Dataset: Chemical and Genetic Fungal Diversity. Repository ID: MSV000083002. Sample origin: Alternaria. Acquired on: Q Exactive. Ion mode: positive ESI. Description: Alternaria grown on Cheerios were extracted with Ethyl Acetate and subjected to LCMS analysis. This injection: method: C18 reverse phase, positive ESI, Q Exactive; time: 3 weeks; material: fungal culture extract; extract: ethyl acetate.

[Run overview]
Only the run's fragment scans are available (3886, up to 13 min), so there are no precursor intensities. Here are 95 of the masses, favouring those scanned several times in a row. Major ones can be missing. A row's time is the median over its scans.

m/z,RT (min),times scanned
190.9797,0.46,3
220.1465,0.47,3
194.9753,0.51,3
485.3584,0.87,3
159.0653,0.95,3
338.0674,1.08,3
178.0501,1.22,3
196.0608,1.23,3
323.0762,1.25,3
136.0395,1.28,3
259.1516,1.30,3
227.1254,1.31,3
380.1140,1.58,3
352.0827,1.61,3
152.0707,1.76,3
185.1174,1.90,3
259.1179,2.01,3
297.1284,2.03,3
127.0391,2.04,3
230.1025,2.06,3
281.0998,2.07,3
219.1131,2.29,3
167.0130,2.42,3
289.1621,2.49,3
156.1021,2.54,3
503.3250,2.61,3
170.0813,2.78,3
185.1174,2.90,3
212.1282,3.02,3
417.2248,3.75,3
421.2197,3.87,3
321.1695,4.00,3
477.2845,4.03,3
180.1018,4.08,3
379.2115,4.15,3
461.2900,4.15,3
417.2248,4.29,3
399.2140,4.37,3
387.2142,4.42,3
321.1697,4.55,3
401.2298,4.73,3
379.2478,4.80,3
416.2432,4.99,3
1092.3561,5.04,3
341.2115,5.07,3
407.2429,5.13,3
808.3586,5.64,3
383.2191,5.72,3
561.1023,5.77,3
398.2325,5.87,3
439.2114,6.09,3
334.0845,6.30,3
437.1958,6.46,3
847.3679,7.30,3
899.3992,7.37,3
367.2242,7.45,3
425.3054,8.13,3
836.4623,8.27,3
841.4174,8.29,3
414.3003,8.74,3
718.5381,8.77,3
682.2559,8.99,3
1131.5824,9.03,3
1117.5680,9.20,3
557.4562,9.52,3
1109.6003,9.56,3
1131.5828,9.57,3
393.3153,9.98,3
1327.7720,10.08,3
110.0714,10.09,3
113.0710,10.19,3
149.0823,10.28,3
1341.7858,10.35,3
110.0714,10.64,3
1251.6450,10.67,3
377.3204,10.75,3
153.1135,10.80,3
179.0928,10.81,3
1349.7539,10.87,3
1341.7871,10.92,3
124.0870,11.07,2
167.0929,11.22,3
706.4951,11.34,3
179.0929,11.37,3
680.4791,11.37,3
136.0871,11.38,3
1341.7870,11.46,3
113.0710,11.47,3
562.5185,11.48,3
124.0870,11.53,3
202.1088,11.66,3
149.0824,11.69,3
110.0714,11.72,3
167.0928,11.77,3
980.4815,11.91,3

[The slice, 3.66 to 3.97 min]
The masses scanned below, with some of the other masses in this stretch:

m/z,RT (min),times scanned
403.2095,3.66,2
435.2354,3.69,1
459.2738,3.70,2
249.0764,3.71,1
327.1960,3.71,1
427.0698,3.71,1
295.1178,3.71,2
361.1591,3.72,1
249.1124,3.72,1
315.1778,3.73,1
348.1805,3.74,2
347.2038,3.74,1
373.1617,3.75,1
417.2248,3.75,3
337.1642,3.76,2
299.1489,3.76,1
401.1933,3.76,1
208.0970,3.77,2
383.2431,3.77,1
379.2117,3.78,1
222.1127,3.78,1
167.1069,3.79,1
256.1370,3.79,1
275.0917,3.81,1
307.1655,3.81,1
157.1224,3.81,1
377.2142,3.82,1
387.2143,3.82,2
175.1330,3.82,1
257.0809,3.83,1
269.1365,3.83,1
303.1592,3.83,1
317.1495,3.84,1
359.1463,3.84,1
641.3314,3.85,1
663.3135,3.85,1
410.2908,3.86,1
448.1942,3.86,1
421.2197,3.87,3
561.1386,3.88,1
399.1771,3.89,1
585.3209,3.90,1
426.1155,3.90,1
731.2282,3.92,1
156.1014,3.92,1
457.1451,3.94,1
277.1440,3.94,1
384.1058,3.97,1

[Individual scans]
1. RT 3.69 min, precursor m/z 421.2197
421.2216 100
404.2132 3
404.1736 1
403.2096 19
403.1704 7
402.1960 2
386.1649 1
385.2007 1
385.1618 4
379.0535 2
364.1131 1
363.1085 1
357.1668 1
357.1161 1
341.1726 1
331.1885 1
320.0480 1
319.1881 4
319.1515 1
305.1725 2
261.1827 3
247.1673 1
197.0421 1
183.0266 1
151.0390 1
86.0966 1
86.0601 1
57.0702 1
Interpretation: C21H34NaO7+; most likely C21H34O7 as [M+Na]+. No structure assigned.
Peak assignments:
  421.2216: C21H34NaO7+ (precursor)
  403.2096: C21H32NaO6+ loss of H2O
  331.1885: C18H28NaO4+ loss of C3H6O3
  319.1881: C17H28NaO4+ loss of C4H6O3
  319.1515: C16H24NaO5+ loss of C5H10O2
  305.1725: C16H26NaO4+ loss of C5H8O3
  261.1827: C15H26NaO2+ loss of C6H8O5
  247.1673: C14H24NaO2+ loss of C7H10O5
  197.0421: C7H10NaO5+
  151.0390: C8H7O3+
  57.0702: C4H9+

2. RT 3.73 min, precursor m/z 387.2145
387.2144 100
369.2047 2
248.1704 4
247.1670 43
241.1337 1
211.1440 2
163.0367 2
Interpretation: C21H32NaO5+; most likely C21H32O5 as [M+Na]+. No structure assigned.
Peak assignments:
  387.2144: C21H32NaO5+ (precursor)
  369.2047: C21H30NaO4+ loss of H2O
  247.1670: C14H24NaO2+ loss of C7H8O3
Chance of each structure for C21H32O5 [M+Na]+:
  Talarolutin B, CC1CC(=O)C2=C(O1)OC1(C)CCC3C(C)(C)C(O)CC(O)C3(C)C1C2 (0.21)
  Tricycloalternarene 6a, CC(CCC(O)C(C)(C)O)C1=CCC2(C)OC3=C(CC12)C(=O)CCC3O (0.11)
  Tricycloalternarene E, CC(CO)CCCC(C)C1=CCC2(C)OC3=C(CC12O)C(=O)C(O)CC3 (0.11)
  Tricycloalternarene 6b, CC(CCC(O)C(C)(C)O)C1=CCC2(C)OC3=C(CC12)C(=O)C(O)CC3 (0.08)
  other (0.49)

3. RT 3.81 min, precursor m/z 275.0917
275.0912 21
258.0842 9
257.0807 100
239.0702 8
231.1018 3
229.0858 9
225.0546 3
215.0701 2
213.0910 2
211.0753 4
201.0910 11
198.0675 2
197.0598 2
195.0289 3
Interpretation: The ion is C15H15O5+. Class: Benzopyrans.
Peak assignments:
  275.0912: C15H15O5+ (precursor)
  257.0807: C15H13O4+ loss of H2O
  239.0702: C15H11O3+ loss of 2 H2O
  229.0858: C14H13O3+ loss of CH2O2
  201.0910: C13H13O2+ loss of C2H2O3

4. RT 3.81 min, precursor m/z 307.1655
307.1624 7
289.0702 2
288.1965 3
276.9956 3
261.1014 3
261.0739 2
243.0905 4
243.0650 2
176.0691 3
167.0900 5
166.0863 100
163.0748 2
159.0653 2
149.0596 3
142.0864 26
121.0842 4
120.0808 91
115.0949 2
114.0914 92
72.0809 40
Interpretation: Tentatively Acetyl-valyl-phenylalanine, CC(=O)NC(C(=O)NC(Cc1ccccc1)C(=O)O)C(C)C or a related isomer (C16H22N2O4, [M+H]+). Class: Carboxylic acids and derivatives.
Peak assignments:
  307.1624: C16H23N2O4+ (precursor)
  166.0863: C9H12NO2+ loss of C7H11NO2
  142.0864: C7H12NO2+ loss of C9H11NO2
  120.0808: C8H10N+ loss of C8H13NO4
  114.0914: C6H12NO+ loss of C10H11NO3
  72.0809: C4H10N+

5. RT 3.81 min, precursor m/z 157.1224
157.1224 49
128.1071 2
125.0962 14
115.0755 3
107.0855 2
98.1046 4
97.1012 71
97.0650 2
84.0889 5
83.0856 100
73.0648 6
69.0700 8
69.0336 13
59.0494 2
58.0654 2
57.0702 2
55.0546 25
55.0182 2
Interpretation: The ion is C9H17O2+.
Peak assignments:
  157.1224: C9H17O2+ (precursor)
  125.0962: C8H13O+ loss of CH4O
  97.1012: C7H13+ loss of C2H4O2
  83.0856: C6H11+ loss of C3H6O2
  73.0648: C4H9O+ loss of C5H8O
  69.0700: C5H9+ loss of C4H8O2
  69.0336: C4H5O+ loss of C5H12O
  55.0546: C4H7+ loss of C5H10O2

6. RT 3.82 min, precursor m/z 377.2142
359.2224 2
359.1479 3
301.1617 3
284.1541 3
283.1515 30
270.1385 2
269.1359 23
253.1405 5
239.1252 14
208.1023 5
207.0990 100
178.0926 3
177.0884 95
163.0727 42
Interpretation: [M+H]+ of C14H28N6O6; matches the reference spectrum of COCN(CO)c1nc(N(COC)COC)nc(N(COC)COC)n1.
Peak assignments:
  301.1617: C11H21N6O4+ loss of C3H8O2
  283.1515: C11H19N6O3+
  253.1405: C9H21N2O6+ loss of C5H8N4
  207.0990: C8H11N6O+
  177.0884: C7H9N6+
  163.0727: C6H7N6+

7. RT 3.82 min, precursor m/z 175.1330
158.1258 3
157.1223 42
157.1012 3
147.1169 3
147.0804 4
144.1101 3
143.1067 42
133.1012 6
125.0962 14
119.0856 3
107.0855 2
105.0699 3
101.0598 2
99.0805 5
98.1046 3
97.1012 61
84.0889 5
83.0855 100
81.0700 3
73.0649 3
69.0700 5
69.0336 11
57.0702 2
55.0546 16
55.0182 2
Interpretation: C9H19O3+; most likely C9H18O3 as [M+H]+. No structure assigned.
Peak assignments:
  157.1223: C9H17O2+ loss of H2O
  143.1067: C8H15O2+ loss of CH4O
  125.0962: C8H13O+
  99.0805: C6H11O+ loss of C3H8O2
  97.1012: C7H13+ loss of C2H6O3
  83.0855: C6H11+ loss of C3H8O3
  69.0700: C5H9+ loss of C4H10O3
  69.0336: C4H5O+
  55.0546: C4H7+ loss of C5H12O3
Chance of each structure for C9H18O3 [M+H]+:
  Methyl 8-hydroxyoctanoate, COC(=O)CCCCCCCO (0.43)
  CCCCCC(O)CC(=O)OC (0.03)
  other (0.54)

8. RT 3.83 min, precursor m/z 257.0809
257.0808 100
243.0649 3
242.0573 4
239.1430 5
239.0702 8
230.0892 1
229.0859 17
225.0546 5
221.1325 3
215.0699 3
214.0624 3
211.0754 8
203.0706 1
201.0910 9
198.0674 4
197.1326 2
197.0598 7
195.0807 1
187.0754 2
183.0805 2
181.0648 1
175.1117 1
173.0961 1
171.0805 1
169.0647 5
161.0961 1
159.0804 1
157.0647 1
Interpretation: The ion is C15H13O4+. Possibly formed in the source.
Peak assignments:
  257.0808: C15H13O4+ (precursor)
  243.0649: C14H11O4+ loss of CH2
  242.0573: C14H10O4+•
  239.0702: C15H11O3+ loss of H2O
  229.0859: C14H13O3+ loss of CO
  225.0546: C14H9O3+ loss of CH4O
  215.0699: C13H11O3+ loss of C2H2O
  214.0624: C13H10O3+•
  211.0754: C14H11O2+ loss of CH2O2
  203.0706: C12H11O3+ loss of C3H2O
  201.0910: C13H13O2+ loss of C2O2
  198.0674: C13H10O2+•
  197.0598: C13H9O2+ loss of C2H4O2
  195.0807: C14H11O+ loss of CH2O3
  187.0754: C12H11O2+ loss of C3H2O2
  183.0805: C13H11O+ loss of C2H2O3
  181.0648: C13H9O+ loss of C2H4O3
  173.0961: C12H13O+ loss of C3O3
  171.0805: C12H11O+ loss of C3H2O3
  169.0647: C12H9O+ loss of C3H4O3
  159.0804: C11H11O+ loss of C4H2O3
  157.0647: C11H9O+ loss of C4H4O3

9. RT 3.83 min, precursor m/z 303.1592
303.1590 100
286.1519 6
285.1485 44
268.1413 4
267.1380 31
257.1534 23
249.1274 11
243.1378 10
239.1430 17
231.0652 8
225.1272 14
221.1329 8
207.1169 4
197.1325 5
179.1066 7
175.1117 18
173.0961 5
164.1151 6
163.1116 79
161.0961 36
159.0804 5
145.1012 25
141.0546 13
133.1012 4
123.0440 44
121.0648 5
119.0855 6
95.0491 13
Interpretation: The ion is C18H23O4+.
Peak assignments:
  303.1590: C18H23O4+ (precursor)
  285.1485: C18H21O3+ loss of H2O
  267.1380: C18H19O2+ loss of 2 H2O
  257.1534: C17H21O2+ loss of CH2O2
  249.1274: C18H17O+ loss of 3 H2O
  243.1378: C16H19O2+ loss of C2H4O2
  239.1430: C17H19O+ loss of CH2O2 + H2O
  231.0652: C13H11O4+ loss of C5H12
  225.1272: C16H17O+ loss of C2H6O3
  221.1329: C17H17+
  207.1169: C16H15+
  197.1325: C15H17+ loss of C3H6O4
  179.1066: C11H15O2+ loss of C7H8O2
  175.1117: C12H15O+ loss of C6H8O3
  173.0961: C12H13O+ loss of C6H10O3
  163.1116: C11H15O+ loss of C7H8O3
  161.0961: C11H13O+ loss of C7H10O3
  159.0804: C11H11O+ loss of C7H12O3
  145.1012: C11H13+ loss of C7H10O4
  141.0546: C7H9O3+ loss of C11H14O
  133.1012: C10H13+ loss of C8H10O4
  123.0440: C7H7O2+ loss of C11H16O2
  121.0648: C8H9O+ loss of C10H14O3
  119.0855: C9H11+ loss of C9H12O4
  95.0491: C6H7O+

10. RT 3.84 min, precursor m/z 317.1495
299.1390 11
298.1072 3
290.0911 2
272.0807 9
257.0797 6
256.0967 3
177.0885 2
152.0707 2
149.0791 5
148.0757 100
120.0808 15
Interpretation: Best ion formula, uncertain: C17H21N2O4+.
Peak assignments:
  299.1390: C17H19N2O3+ loss of H2O
  148.0757: C9H10NO+ loss of C8H11NO3
  120.0808: C8H10N+ loss of C9H11NO4

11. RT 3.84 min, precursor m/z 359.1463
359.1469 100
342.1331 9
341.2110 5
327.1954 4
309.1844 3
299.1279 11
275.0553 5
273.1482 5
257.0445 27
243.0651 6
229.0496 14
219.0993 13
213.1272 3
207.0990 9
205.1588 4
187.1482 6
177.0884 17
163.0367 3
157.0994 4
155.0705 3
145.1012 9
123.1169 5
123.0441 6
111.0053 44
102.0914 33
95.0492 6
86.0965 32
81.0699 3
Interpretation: Fragments with one fitting formula: 155.0705 C8H11O3+, 145.1012 C11H13+, 123.1169 C9H15+, 123.0441 C7H7O2+, 102.0914 C5H12NO+, 95.0492 C6H7O+, 86.0965 C5H12N+, 81.0699 C6H9+.

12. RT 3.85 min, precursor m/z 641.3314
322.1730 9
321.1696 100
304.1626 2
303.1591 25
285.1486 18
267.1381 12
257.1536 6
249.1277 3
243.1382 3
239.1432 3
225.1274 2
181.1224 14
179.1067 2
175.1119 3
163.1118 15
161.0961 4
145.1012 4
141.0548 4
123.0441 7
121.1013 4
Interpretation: The ion is C36H49O10+.
Peak assignments:
  321.1696: C18H25O5+
  303.1591: C18H23O4+
  285.1486: C18H21O3+
  267.1381: C18H19O2+
  257.1536: C17H21O2+
  181.1224: C11H17O2+
  163.1118: C11H15O+
  161.0961: C11H13O+
  141.0548: C7H9O3+
  123.0441: C7H7O2+

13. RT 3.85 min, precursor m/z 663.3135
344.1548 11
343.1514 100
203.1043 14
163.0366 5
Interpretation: The ion is C36H48NaO10+.
Peak assignments:
  343.1514: C18H24NaO5+
  203.1043: C11H16NaO2+
  163.0366: C7H8NaO3+

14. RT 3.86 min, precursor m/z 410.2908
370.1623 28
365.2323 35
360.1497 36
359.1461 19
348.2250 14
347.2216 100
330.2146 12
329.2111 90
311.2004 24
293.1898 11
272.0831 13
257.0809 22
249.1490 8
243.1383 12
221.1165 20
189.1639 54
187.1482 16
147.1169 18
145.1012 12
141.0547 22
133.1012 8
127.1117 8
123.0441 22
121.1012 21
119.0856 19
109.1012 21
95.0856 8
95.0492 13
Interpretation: C23H40NO5+; most likely C23H36O5 as [M+NH4]+. No structure assigned. Class: Prenol lipids.
Peak assignments:
  365.2323: C21H33O5+ loss of C2H7N
  347.2216: C21H31O4+
  329.2111: C21H29O3+
  311.2004: C21H27O2+
  293.1898: C21H25O+
  249.1490: C15H21O3+ loss of C8H19NO2
  221.1165: C13H17O3+ loss of C10H23NO2
  189.1639: C14H21+
  187.1482: C14H19+
  147.1169: C11H15+
  145.1012: C11H13+
  141.0547: C7H9O3+
  133.1012: C10H13+
  127.1117: C8H15O+
  123.0441: C7H7O2+
  121.1012: C9H13+
  119.0856: C9H11+
  109.1012: C8H13+
  95.0856: C7H11+
  95.0492: C6H7O+

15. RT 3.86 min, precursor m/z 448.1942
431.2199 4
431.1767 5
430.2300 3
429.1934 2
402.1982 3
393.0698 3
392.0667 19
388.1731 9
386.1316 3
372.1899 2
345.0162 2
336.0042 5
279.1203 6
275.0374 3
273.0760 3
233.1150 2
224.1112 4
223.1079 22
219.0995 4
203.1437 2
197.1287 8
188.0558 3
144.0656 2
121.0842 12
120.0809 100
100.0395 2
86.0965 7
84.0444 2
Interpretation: Fragments with one fitting formula: 120.0809 C8H10N+, 86.0965 C5H12N+.

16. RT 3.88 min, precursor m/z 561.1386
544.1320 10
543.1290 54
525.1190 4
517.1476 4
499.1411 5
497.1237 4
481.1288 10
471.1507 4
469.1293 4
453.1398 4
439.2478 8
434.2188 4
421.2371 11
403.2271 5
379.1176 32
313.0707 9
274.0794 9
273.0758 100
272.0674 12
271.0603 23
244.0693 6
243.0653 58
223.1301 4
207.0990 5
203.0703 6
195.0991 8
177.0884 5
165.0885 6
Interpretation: C30H25O11+; most likely C30H24O11 as [M+H]+. No structure assigned.
Peak assignments:
  543.1290: C30H23O10+ loss of H2O
  497.1237: C29H21O8+ loss of CH2O2 + H2O
  481.1288: C29H21O7+ loss of CH4O4
  469.1293: C28H21O7+ loss of C2H4O4
  379.1176: C22H19O6+ loss of C8H6O5
  313.0707: C17H13O6+
  273.0758: C15H13O5+
  272.0674: C15H12O5+•
  271.0603: C15H11O5+
  243.0653: C14H11O4+
  203.0703: C12H11O3+

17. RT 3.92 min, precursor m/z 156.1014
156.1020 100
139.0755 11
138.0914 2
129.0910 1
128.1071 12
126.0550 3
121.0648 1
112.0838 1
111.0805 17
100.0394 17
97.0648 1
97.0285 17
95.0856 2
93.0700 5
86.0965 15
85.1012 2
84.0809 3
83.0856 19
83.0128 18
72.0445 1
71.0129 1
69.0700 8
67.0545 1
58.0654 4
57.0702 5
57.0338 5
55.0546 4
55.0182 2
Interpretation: C8H14NO2+; most likely C8H13NO2 as [M+H]+. No structure assigned.
Peak assignments:
  156.1020: C8H14NO2+ (precursor)
  139.0755: C8H11O2+ loss of NH3
  138.0914: C8H12NO+ loss of H2O
  129.0910: C7H13O2+ loss of HCN
  128.1071: C7H14NO+ loss of CO
  126.0550: C6H8NO2+ loss of C2H6
  121.0648: C8H9O+ loss of H2O + NH3
  111.0805: C7H11O+ loss of CH3NO
  100.0394: C4H6NO2+ loss of C4H8
  97.0648: C6H9O+ loss of C2H5NO
  97.0285: C5H5O2+ loss of C3H9N
  95.0856: C7H11+ loss of CH3NO2
  93.0700: C7H9+ loss of CH5NO2
  86.0965: C5H12N+ loss of C3H2O2
  85.1012: C6H13+ loss of C2HNO2
  84.0809: C5H10N+ loss of C3H4O2
  83.0856: C6H11+ loss of C2H3NO2
  83.0128: C4H3O2+ loss of C4H11N
  72.0445: C3H6NO+ loss of C5H8O
  71.0129: C3H3O2+ loss of C5H11N
  69.0700: C5H9+ loss of C3H5NO2
  67.0545: C5H7+ loss of C3H7NO2
  58.0654: C3H8N+ loss of C5H6O2
  57.0702: C4H9+ loss of C4H5NO2
  57.0338: C3H5O+ loss of C5H9NO
  55.0546: C4H7+ loss of C4H7NO2
  55.0182: C3H3O+ loss of C5H11NO
Chance of each structure for C8H13NO2 [M+H]+:
  2-butan-2-yl-3-hydroxy-1,2-dihydropyrrol-5-one, CCC(C)C1NC(=O)C=C1O (0.09)
  3-hydroxy-2-(2-methylpropyl)-1,2-dihydropyrrol-5-one, CC(C)CC1NC(=O)C=C1O (0.04)
  other (0.87)

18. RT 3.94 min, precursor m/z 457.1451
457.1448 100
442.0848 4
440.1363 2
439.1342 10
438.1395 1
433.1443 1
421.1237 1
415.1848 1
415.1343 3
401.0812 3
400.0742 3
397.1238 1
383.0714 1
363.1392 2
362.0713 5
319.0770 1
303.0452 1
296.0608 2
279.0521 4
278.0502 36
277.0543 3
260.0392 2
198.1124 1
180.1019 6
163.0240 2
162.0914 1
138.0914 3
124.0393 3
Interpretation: Level 4: C19H25N2O11+.
Peak assignments:
  457.1448: C19H25N2O11+ (precursor)
  439.1342: C19H23N2O10+ loss of H2O
  415.1343: C17H23N2O10+ loss of C2H2O
  362.0713: C13H16NO11+ loss of C6H9N
  296.0608: C9H14NO10+ loss of C10H11NO
  278.0502: C9H12NO9+ loss of C10H13NO2
  180.1019: C10H14NO2+
  163.0240: C5H7O6+
  138.0914: C8H12NO+
  124.0393: C6H6NO2+

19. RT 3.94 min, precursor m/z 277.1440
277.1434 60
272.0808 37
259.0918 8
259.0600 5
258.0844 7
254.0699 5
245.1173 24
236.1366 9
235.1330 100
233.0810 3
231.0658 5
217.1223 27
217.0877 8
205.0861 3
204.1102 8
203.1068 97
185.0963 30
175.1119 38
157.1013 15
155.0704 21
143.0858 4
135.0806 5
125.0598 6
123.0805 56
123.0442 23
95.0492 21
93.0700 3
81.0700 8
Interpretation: The ion is C16H21O4+.
Peak assignments:
  277.1434: C16H21O4+ (precursor)
  245.1173: C15H17O3+ loss of CH4O
  235.1330: C14H19O3+ loss of C2H2O
  217.1223: C14H17O2+ loss of C2H4O2
  203.1068: C13H15O2+ loss of C3H6O2
  185.0963: C13H13O+ loss of C3H8O3
  175.1119: C12H15O+ loss of C4H6O3
  157.1013: C12H13+ loss of C4H8O4
  155.0704: C8H11O3+ loss of C8H10O
  135.0806: C9H11O+ loss of C7H10O3
  125.0598: C7H9O2+ loss of C9H12O2
  123.0805: C8H11O+ loss of C8H10O3
  123.0442: C7H7O2+ loss of C9H14O2
  95.0492: C6H7O+ loss of C10H14O3
  81.0700: C6H9+ loss of C10H12O4

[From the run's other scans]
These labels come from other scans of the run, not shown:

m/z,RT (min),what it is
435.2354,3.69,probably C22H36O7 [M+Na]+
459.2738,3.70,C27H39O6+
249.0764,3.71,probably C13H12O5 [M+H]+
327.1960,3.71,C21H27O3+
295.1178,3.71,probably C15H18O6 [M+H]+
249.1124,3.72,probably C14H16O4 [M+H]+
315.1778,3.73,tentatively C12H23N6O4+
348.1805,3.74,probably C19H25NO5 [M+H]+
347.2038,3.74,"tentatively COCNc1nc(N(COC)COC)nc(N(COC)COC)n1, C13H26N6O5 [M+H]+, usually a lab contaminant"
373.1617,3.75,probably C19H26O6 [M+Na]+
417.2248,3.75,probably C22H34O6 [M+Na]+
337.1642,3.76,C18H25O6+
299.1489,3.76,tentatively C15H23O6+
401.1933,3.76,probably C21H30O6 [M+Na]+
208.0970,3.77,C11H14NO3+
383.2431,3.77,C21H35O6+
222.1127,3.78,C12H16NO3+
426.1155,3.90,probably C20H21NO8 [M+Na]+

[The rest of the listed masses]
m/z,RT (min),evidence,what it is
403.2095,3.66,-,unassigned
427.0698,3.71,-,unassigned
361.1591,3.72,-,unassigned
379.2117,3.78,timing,probably [M+H]+ of the molecule that gives 401.1933 (C21H30O6)
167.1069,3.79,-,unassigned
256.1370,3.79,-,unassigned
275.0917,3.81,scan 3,C15H15O5+
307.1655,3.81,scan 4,"tentatively Acetyl-valyl-phenylalanine or an isomer, C16H22N2O4 [M+H]+"
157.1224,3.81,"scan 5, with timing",probably [M+H-H2O]+ of the molecule that gives 175.1330 (C9H18O3)
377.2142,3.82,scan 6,"putatively COCN(CO)c1nc(N(COC)COC)nc(N(COC)COC)n1, C14H28N6O6 [M+H]+, usually a lab contaminant"
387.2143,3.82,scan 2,probably C21H32O5 [M+Na]+
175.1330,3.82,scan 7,probably C9H18O3 [M+H]+
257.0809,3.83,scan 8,C15H13O4+
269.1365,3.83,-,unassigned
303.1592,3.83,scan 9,C18H23O4+
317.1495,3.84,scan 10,tentatively C17H21N2O4+
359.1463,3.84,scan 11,unassigned
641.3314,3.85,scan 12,C36H49O10+
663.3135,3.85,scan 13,C36H48NaO10+
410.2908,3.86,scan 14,probably C23H36O5 [M+NH4]+
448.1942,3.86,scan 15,unassigned
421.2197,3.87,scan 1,probably C21H34O7 [M+Na]+
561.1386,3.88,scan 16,probably C30H24O11 [M+H]+
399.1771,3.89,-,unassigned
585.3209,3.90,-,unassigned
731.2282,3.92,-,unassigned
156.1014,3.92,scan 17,probably C8H13NO2 [M+H]+
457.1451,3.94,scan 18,C19H25N2O11+
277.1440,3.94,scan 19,C16H21O4+
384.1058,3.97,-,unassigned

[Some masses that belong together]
- At 3.76 min, 2 masses probably come from one molecule, C21H30O6: 401.1933 [M+Na]+ and 379.2117 [M+H]+.
- At 3.82 min, 2 masses probably come from one molecule, C9H18O3: 175.1330 [M+H]+ and 157.1224 [M+H-H2O]+.